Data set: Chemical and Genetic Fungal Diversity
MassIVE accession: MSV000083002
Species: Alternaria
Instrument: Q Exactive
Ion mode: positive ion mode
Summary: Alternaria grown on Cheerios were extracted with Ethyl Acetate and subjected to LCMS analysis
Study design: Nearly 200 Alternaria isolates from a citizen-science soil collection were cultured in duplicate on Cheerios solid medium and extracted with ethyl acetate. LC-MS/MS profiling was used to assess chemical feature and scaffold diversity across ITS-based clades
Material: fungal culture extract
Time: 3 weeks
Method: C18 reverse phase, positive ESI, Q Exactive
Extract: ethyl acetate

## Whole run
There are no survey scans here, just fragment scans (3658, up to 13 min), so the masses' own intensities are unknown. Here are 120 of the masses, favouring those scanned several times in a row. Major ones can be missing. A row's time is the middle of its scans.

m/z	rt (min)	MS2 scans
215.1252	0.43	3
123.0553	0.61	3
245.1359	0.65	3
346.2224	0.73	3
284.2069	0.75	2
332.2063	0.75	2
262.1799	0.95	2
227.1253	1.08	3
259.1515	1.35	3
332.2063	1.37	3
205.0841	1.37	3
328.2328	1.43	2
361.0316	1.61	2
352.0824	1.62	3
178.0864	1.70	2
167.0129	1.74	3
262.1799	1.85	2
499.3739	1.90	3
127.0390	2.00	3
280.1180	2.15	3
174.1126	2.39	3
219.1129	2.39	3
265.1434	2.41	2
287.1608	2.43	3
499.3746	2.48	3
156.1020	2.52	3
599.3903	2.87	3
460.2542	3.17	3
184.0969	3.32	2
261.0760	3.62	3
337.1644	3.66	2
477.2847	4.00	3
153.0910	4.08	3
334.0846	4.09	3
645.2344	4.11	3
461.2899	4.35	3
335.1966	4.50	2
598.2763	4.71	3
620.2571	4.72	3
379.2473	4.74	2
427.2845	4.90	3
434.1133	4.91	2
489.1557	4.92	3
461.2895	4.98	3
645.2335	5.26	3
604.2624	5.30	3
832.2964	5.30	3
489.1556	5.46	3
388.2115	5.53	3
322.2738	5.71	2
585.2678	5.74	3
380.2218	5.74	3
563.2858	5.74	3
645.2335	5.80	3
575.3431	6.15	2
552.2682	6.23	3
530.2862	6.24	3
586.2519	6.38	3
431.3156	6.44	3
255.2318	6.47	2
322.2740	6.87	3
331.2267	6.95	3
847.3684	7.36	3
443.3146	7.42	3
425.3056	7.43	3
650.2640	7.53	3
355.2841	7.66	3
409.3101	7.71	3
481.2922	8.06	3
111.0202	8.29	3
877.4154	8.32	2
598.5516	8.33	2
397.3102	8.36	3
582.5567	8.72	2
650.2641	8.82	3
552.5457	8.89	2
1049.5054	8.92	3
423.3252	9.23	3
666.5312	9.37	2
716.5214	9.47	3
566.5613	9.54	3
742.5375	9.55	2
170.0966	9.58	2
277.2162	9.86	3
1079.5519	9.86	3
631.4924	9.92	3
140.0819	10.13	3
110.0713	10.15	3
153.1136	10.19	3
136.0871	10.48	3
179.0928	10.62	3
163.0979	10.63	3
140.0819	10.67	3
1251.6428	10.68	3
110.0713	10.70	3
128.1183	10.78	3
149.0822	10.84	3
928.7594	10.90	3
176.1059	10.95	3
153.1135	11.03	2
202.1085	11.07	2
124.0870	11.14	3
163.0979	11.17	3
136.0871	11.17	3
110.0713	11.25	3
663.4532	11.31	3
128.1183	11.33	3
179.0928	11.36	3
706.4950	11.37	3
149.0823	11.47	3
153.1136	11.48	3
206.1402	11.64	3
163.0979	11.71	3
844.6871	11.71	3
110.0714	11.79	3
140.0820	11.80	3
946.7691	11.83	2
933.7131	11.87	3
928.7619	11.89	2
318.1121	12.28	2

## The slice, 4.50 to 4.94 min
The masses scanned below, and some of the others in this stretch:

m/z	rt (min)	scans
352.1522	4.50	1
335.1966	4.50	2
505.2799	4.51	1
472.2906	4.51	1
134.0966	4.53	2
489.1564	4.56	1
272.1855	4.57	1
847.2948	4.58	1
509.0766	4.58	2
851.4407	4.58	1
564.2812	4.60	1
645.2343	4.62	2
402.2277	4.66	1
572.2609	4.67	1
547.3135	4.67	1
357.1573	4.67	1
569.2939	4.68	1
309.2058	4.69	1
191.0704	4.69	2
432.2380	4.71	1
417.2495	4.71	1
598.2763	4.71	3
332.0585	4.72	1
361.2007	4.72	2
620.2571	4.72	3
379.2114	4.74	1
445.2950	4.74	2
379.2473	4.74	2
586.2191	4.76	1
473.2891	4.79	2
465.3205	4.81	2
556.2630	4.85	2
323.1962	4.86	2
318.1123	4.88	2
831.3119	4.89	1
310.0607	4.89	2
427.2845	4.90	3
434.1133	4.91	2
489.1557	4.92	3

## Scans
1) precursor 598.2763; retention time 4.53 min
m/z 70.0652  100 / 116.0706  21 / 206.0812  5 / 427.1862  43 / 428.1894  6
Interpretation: Best ion formula, uncertain: C31H40N3O9+. This ion alone may not settle the call. Estimated probability 0.51.
Annotated peaks: 70.0652: C4H8N+; 116.0706: C5H10NO2+; 206.0812: C11H12NO3+; 427.1862: C23H27N2O6+

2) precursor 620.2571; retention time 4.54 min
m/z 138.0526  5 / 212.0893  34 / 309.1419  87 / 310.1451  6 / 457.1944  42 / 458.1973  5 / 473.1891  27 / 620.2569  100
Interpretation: Tentative formulas, best first: C31H39N3NaO9+, score 0.23.

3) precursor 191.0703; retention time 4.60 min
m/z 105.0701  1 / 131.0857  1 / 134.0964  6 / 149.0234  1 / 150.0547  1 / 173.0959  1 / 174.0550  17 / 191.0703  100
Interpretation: Ion formula C11H11O3+; adduct and structure open. A better scan would help confirm this.

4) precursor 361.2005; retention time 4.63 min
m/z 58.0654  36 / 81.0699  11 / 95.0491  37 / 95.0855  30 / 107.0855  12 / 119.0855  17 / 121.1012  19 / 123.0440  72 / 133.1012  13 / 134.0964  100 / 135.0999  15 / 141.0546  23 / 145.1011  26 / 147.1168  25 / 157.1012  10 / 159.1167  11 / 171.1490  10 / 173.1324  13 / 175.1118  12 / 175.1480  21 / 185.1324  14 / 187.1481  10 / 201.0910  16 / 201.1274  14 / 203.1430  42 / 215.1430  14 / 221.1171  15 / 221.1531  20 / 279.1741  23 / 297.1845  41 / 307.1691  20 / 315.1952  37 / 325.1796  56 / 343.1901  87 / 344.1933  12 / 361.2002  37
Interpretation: Ion C21H29O5+, likely [M+H]+ of C21H28O5; structure open. Estimated probability 0.88.
Annotated peaks: 81.0699: C6H9+; 95.0491: C6H7O+; 95.0855: C7H11+; 107.0855: C8H11+; 119.0855: C9H11+; 121.1012: C9H13+; 123.0440: C7H7O2+; 133.1012: C10H13+; 141.0546: C7H9O3+; 145.1011: C11H13+; 147.1168: C11H15+; 157.1012: C12H13+; 159.1167: C12H15+; 173.1324: C13H17+; 175.1118: C12H15O+; 175.1480: C13H19+; 185.1324: C14H17+; 187.1481: C14H19+; 201.0910: C13H13O2+; 201.1274: C14H17O+; 203.1430: C14H19O+; 215.1430: C15H19O+; 221.1171: C13H17O3+; 221.1531: C14H21O2+; 279.1741: C20H23O+; 297.1845: C20H25O2+; 307.1691: C21H23O2+; 315.1952: C20H27O3+; 325.1796: C21H25O3+; 343.1901: C21H27O4+; 361.2002: precursor

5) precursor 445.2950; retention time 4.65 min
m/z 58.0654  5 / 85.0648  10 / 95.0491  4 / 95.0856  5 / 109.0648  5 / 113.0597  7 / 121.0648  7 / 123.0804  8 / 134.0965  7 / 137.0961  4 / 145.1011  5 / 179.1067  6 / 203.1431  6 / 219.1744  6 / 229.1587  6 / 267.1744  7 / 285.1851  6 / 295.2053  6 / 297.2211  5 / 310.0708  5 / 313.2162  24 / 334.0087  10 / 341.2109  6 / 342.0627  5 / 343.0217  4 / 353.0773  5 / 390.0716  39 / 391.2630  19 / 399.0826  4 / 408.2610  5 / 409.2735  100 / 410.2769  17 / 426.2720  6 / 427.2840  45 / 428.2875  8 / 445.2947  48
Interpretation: Ion C27H41O5+, likely [M+H]+ of C27H40O5; structure open. Estimated probability 0.79.
Annotated peaks: 85.0648: C5H9O+; 95.0491: C6H7O+; 95.0856: C7H11+; 109.0648: C7H9O+; 113.0597: C6H9O2+; 121.0648: C8H9O+; 123.0804: C8H11O+; 137.0961: C9H13O+; 145.1011: C11H13+; 179.1067: C11H15O2+; 203.1431: C14H19O+; 219.1744: C15H23O+; 229.1587: C16H21O+; 267.1744: C19H23O+; 285.1851: C19H25O2+; 295.2053: C21H27O+; 297.2211: C21H29O+; 313.2162: C21H29O2+; 341.2109: C22H29O3+; 391.2630: C27H35O2+; 409.2735: C27H37O3+; 427.2840: C27H39O4+; 445.2947: precursor

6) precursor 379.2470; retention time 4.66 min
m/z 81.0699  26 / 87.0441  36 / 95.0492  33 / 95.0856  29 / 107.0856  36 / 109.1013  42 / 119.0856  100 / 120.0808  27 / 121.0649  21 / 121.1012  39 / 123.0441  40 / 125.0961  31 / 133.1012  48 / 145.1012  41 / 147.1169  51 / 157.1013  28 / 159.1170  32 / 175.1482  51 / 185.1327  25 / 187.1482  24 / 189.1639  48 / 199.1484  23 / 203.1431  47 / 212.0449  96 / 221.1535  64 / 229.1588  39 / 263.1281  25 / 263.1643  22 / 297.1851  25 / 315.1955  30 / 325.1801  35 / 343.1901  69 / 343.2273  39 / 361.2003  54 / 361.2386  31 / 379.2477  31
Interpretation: By mass alone: 159.1170 C12H15+, 157.1013 C12H13+, 147.1169 C11H15+, 145.1012 C11H13+, 133.1012 C10H13+, 125.0961 C8H13O+, 123.0441 C7H7O2+, 121.1012 C9H13+, 121.0649 C8H9O+, 120.0808 C8H10N+, 119.0856 C9H11+, 109.1013 C8H13+, 107.0856 C8H11+, 95.0856 C7H11+, 95.0492 C6H7O+, 87.0441 C4H7O2+, 81.0699 C6H9+. Often a marker: 120.0808 (phenylalanine immonium); isomers are possible.

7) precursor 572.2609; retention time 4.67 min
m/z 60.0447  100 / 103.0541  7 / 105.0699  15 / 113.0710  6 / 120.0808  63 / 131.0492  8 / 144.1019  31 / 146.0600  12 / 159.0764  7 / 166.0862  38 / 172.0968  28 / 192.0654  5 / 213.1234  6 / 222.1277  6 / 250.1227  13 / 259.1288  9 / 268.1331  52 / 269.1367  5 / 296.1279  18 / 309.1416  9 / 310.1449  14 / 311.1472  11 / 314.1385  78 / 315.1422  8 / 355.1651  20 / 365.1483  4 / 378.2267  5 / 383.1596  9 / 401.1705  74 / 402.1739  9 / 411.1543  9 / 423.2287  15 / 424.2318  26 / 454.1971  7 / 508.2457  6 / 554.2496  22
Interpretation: Neutral losses: H2O to 554.2496. By mass alone: 172.0968 C8H14NO3+, 159.0764 C6H11N2O3+, 144.1019 C7H14NO2+, 120.0808 C8H10N+, 113.0710 C5H9N2O+, 105.0699 C8H9+, 103.0541 C8H7+, 60.0447 C2H6NO+. Often a marker: 120.0808 (phenylalanine immonium); isomers are possible. Tentative formulas, best first: C29H38N3O9+, score 0.13; C30H34N7O5+, score 0.09.

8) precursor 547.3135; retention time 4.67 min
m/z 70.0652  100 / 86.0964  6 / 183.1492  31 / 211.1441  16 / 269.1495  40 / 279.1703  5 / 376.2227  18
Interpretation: By mass alone: 86.0964 C5H12N+, 70.0652 C4H8N+. Often a marker: 70.0652 (proline immonium); isomers are possible. Tentative formulas, best first: C28H43N4O7+, score 0.19.

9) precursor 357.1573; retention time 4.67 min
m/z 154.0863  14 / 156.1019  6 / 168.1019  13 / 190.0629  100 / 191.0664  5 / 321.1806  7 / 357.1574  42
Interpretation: By mass alone: 156.1019 C8H14NO2+, 154.0863 C8H12NO2+. Tentative formulas, best first: C16H26N2O5P+, score 0.31.

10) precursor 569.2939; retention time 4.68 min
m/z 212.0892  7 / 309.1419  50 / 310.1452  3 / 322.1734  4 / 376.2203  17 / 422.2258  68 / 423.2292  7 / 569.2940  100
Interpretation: Ion C28H42N4NaO7+, likely [M+Na]+ of C28H42N4O7; structure open. Estimated probability 0.98. Class: Polypeptides.
Annotated peaks: 212.0892: C8H15NNaO4+; 309.1419: C13H22N2NaO5+; 322.1734: C14H25N3NaO4+; 376.2203: C18H31N3NaO4+; 422.2258: C19H33N3NaO6+; 569.2940: precursor

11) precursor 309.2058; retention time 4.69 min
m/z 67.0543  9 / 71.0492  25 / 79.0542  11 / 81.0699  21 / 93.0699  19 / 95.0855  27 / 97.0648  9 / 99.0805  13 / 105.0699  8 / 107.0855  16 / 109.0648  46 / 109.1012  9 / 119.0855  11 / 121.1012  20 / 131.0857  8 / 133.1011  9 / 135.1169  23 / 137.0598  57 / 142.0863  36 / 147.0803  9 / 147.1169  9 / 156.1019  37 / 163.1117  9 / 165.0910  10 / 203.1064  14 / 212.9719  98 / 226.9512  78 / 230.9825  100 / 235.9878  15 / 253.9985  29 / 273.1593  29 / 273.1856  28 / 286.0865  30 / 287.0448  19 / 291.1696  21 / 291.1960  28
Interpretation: Best ion formula, uncertain: C18H29O4+. A better scan would help confirm this.

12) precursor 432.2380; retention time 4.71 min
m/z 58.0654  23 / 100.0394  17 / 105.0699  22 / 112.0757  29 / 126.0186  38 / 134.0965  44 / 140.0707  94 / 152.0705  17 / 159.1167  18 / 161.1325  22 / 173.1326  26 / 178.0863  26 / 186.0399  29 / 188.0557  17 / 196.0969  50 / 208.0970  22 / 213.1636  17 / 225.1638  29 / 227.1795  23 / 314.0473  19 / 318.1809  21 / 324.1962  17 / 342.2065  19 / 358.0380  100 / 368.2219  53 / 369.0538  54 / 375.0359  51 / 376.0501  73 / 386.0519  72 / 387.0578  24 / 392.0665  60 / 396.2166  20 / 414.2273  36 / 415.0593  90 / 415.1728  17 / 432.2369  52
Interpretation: Best ion formula, uncertain: C24H34NO6+. A better scan would help confirm this. Estimated probability 0.84.
Annotated peaks: 58.0654: C3H8N+; 100.0394: C4H6NO2+; 105.0699: C8H9+; 112.0757: C6H10NO+; 126.0186: C5H4NO3+; 134.0965: C9H12N+; 140.0707: C7H10NO2+; 152.0705: C8H10NO2+; 159.1167: C12H15+; 161.1325: C12H17+; 173.1326: C13H17+; 178.0863: C10H12NO2+; 186.0399: C7H8NO5+; 188.0557: C7H10NO5+; 196.0969: C10H14NO3+; 208.0970: C11H14NO3+; 213.1636: C16H21+; 225.1638: C17H21+; 227.1795: C17H23+; 324.1962: C21H26NO2+; 342.2065: C21H28NO3+; 368.2219: C23H30NO3+; 396.2166: C24H30NO4+; 414.2273: C24H32NO5+; 432.2369: precursor

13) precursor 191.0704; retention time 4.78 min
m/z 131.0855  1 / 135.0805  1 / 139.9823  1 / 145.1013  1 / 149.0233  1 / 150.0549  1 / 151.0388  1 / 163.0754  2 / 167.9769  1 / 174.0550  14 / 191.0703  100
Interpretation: Ion formula C11H11O3+; adduct and structure open. A better scan would help confirm this.

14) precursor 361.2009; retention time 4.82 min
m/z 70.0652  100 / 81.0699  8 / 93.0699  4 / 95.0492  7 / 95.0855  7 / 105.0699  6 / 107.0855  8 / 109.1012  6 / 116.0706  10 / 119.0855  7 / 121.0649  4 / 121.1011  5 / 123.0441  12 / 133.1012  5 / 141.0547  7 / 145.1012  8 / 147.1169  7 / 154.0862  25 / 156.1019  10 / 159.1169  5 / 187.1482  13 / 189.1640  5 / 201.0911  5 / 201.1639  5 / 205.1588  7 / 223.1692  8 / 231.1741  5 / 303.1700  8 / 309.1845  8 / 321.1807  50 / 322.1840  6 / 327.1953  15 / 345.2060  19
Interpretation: By mass alone: 156.1019 C8H14NO2+, 154.0862 C8H12NO2+, 147.1169 C11H15+, 145.1012 C11H13+, 141.0547 C7H9O3+, 123.0441 C7H7O2+, 121.1011 C9H13+, 119.0855 C9H11+, 116.0706 C5H10NO2+, 109.1012 C8H13+, 107.0855 C8H11+, 105.0699 C8H9+, 95.0855 C7H11+, 95.0492 C6H7O+, 81.0699 C6H9+, 70.0652 C4H8N+. Often a marker: 70.0652 (proline immonium); isomers are possible.

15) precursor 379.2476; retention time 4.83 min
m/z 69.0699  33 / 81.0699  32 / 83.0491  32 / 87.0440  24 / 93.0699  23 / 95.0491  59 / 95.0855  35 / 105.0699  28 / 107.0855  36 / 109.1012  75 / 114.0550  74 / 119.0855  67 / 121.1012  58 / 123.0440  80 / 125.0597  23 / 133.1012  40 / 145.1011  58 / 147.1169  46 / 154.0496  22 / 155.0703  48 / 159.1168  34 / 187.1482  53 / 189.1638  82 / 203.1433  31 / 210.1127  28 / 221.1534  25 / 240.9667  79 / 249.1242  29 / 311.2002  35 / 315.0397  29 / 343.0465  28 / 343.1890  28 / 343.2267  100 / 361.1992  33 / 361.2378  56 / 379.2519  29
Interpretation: Neutral losses: H2O to 361.2378, 2 H2O to 343.2267. By mass alone: 159.1168 C12H15+, 155.0703 C8H11O3+, 154.0496 C7H8NO3+, 147.1169 C11H15+, 145.1011 C11H13+, 133.1012 C10H13+, 125.0597 C7H9O2+, 123.0440 C7H7O2+, 121.1012 C9H13+, 119.0855 C9H11+, 114.0550 C5H8NO2+, 109.1012 C8H13+, 107.0855 C8H11+, 105.0699 C8H9+, 95.0855 C7H11+, 95.0491 C6H7O+, 93.0699 C7H9+, 87.0440 C4H7O2+, 83.0491 C5H7O+, 81.0699 C6H9+, 69.0699 C5H9+.

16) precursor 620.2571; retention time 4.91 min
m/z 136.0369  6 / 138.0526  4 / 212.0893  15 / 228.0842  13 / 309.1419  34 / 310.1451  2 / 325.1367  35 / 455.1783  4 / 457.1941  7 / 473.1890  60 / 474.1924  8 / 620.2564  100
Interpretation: Tentative formulas, best first: C31H39N3NaO9+, score 0.17.

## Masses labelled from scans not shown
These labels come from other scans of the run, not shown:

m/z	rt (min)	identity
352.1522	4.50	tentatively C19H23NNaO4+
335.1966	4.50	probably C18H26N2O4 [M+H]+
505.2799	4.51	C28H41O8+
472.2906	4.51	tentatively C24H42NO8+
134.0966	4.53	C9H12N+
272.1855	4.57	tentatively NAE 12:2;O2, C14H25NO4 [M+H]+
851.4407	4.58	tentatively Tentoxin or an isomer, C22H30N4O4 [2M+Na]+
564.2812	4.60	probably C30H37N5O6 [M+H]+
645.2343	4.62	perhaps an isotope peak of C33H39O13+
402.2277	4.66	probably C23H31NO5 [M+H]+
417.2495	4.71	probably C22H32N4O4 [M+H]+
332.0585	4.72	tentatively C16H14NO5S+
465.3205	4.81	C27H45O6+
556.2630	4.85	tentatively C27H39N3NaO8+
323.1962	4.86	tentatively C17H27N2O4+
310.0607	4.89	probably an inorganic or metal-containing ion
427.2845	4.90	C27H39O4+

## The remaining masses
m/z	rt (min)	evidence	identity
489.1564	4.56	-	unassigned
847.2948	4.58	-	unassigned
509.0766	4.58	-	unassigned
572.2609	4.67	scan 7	unassigned
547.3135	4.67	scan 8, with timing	probably [M+H]+ of the molecule that gives 569.2939 (C28H42N4O7)
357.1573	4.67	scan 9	unassigned
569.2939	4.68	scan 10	probably C28H42N4O7 [M+Na]+
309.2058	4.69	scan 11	tentatively C18H29O4+
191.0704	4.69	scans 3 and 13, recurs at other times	probably C11H11O3+ (perhaps background, or a peak's tail)
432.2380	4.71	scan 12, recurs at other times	tentatively C24H34NO6+ (perhaps background, or a peak's tail)
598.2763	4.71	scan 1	tentatively C31H40N3O9+
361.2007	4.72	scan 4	probably C21H28O5 [M+H]+
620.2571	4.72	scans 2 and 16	unassigned
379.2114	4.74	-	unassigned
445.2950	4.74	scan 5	probably C27H40O5 [M+H]+
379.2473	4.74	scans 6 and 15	unassigned
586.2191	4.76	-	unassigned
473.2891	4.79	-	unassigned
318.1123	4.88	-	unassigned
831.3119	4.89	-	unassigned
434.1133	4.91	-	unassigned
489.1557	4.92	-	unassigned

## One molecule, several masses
- At 4.68 min, 2 masses probably come from one molecule, C28H42N4O7: 569.2939 [M+Na]+ and 547.3135 [M+H]+.